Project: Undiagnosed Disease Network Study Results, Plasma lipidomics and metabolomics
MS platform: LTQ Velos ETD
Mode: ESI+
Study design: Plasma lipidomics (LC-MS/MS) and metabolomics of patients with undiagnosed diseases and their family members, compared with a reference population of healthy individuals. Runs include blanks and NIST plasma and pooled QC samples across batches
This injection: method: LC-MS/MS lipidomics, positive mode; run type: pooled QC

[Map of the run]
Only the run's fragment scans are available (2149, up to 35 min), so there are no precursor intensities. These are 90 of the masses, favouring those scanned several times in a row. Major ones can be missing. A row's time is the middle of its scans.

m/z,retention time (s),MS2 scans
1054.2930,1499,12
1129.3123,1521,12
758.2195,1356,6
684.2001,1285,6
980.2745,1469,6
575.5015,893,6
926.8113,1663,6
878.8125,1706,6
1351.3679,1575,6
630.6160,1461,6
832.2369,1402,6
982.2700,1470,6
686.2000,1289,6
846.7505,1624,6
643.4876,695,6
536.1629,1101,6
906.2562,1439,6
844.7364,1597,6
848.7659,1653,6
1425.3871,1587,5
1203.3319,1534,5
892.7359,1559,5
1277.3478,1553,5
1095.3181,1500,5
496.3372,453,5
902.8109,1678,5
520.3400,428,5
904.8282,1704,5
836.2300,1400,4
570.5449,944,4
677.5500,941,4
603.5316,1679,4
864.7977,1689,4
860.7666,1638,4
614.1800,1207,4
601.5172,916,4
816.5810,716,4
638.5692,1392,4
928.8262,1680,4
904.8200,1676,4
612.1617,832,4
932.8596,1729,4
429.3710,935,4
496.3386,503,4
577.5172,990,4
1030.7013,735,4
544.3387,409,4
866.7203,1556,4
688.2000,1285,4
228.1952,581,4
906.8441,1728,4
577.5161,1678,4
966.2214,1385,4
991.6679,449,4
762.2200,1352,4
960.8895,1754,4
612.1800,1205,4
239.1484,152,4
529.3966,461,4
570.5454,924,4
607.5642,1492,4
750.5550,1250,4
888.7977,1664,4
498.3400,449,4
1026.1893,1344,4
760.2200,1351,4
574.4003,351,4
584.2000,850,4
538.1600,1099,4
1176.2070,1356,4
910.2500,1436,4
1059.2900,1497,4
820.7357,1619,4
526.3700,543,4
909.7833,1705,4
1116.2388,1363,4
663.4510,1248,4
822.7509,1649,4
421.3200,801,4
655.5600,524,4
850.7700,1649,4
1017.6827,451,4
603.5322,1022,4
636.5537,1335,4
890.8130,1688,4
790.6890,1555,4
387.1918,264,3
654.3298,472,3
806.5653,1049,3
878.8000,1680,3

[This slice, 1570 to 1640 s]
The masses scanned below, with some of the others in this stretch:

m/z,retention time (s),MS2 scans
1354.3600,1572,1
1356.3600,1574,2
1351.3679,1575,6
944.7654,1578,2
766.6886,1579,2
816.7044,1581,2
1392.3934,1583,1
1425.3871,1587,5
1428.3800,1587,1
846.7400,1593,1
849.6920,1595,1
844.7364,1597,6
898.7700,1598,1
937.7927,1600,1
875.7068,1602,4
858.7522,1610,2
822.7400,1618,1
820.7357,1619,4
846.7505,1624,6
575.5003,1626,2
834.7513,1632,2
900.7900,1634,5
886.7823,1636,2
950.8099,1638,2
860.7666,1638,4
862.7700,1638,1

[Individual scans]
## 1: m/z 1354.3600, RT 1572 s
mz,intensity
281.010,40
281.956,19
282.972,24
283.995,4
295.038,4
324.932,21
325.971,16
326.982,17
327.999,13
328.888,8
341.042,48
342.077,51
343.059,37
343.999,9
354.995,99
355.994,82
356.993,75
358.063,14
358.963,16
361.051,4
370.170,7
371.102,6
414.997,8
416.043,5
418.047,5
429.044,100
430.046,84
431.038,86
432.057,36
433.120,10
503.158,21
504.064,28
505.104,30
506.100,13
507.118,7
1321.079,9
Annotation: Likely siloxane background ion. This scan alone may not settle the call.

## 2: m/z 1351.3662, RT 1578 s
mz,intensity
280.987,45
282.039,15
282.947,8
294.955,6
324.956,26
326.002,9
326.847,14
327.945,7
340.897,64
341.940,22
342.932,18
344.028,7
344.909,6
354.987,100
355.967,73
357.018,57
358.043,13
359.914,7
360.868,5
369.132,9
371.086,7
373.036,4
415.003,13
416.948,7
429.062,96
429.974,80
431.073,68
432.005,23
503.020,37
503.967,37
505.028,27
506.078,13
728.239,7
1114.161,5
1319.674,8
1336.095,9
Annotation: Likely siloxane background ion. This scan alone may not settle the call.

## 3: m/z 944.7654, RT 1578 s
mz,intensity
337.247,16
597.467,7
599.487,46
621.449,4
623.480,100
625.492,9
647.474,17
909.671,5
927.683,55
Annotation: Tentative composition C61H102NO6+. Some main peaks are unassigned, so the spectrum may be mixed.

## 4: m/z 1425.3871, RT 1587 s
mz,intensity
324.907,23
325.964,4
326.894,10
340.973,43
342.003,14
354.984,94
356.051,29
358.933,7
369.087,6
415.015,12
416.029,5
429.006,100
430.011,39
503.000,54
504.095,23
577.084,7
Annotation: Likely siloxane background ion. This scan alone may not settle the call.

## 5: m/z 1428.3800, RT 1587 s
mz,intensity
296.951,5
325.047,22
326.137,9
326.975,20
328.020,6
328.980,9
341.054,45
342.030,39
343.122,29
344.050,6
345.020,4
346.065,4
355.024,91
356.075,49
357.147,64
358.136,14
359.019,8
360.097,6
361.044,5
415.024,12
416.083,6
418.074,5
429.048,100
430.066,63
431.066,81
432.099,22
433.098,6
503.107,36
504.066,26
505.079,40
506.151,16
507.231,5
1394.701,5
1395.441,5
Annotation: Likely siloxane background ion. This scan alone may not settle the call.

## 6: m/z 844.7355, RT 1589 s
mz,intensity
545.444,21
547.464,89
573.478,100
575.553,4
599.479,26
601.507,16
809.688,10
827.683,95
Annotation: Ion formula C53H98NO6+; adduct and structure open.

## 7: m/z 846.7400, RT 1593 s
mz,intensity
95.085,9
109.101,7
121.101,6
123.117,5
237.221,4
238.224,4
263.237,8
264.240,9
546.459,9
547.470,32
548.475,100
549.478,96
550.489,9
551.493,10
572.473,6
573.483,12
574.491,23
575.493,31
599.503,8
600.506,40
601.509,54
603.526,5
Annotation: Tentative composition C53H98NO6+. The selected precursor is its M+2 isotope peak.

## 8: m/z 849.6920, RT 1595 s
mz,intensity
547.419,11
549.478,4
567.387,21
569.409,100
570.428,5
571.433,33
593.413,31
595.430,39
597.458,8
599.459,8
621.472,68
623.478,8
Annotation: Ion formula C53H94NaO6+; adduct and structure open. This scan alone may not settle the call.

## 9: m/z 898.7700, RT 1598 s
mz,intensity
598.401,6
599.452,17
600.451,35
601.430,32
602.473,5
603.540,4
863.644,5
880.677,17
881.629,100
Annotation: Tentative composition C57H102NO6+. The selected precursor is its M+2 isotope peak.

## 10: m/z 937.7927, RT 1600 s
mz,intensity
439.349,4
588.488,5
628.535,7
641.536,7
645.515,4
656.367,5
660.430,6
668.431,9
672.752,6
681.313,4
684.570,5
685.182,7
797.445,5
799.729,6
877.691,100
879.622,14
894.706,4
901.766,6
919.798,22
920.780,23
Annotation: Tentative composition C59H105N2O6+. Another ion of the same compound would help confirm this.

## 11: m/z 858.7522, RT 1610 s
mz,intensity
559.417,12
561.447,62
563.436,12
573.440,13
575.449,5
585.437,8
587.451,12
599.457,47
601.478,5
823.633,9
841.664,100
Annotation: Ion formula C54H100NO6+; adduct and structure open. This scan alone may not settle the call. Some main peaks are unassigned, so the spectrum may be mixed.

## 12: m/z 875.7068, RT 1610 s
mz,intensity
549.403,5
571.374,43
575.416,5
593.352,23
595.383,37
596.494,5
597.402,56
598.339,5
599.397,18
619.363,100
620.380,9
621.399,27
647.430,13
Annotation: Ion formula C55H96NaO6+; adduct and structure open. This scan alone may not settle the call.

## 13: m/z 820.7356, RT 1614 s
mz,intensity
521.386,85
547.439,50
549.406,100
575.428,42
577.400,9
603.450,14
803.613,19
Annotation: Tentative composition C51H98NO6+. This scan alone may not settle the call. Some main peaks are unassigned, so the spectrum may be mixed.

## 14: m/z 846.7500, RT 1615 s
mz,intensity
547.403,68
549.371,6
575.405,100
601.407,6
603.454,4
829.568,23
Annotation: Tentative composition C53H100NO6+. Some main peaks are unassigned, so the spectrum may be mixed.

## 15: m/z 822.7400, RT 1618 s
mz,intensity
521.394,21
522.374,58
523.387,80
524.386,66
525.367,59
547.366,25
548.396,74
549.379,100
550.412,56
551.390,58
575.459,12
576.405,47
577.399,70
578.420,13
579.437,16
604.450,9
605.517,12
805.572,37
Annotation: Tentative composition C51H98NO6+. The selected precursor is its M+2 isotope peak.

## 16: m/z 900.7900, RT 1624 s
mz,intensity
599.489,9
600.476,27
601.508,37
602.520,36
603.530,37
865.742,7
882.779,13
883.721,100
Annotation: Ion formula C57H104NO6+; adduct and structure open. The selected precursor is its M+2 isotope peak.

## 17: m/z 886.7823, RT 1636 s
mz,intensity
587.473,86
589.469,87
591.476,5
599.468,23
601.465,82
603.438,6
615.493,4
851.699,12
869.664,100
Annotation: Tentative composition C56H104NO6+. Some main peaks are unassigned, so the spectrum may be mixed.

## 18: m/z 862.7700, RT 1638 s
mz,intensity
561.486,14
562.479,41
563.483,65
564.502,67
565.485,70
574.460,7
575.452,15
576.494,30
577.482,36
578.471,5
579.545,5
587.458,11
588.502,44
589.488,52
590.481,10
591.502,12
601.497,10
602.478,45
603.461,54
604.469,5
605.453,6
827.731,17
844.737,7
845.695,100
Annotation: Tentative composition C54H102NO6+. The selected precursor is its M+2 isotope peak.

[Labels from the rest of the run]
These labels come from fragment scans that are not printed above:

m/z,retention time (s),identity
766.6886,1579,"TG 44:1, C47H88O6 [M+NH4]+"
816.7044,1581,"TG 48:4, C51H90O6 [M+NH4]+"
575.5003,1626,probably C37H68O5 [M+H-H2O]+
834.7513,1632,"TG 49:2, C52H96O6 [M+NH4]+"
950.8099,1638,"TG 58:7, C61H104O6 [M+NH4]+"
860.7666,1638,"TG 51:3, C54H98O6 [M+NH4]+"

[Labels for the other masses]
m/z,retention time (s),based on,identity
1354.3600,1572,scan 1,probably a siloxane background ion
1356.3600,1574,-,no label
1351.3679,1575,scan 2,probably a siloxane background ion
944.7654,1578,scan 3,tentatively C61H102NO6+ (the spectrum may be mixed)
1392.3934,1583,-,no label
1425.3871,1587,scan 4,probably a siloxane background ion
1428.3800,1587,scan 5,probably a siloxane background ion
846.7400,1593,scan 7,perhaps an isotope peak of C53H98NO6+
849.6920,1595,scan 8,probably C53H94NaO6+
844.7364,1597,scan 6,probably C53H98NO6+
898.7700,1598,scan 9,perhaps an isotope peak of C57H102NO6+
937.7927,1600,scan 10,tentatively C59H105N2O6+
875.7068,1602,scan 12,probably C55H96NaO6+
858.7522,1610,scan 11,probably C54H100NO6+ (the spectrum may be mixed)
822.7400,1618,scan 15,perhaps an isotope peak of C51H98NO6+
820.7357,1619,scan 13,tentatively C51H98NO6+ (the spectrum may be mixed)
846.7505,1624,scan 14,tentatively C53H100NO6+ (the spectrum may be mixed)
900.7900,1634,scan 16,perhaps an isotope peak of C57H104NO6+
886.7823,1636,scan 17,tentatively C56H104NO6+ (the spectrum may be mixed)
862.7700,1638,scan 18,perhaps an isotope peak of C54H102NO6+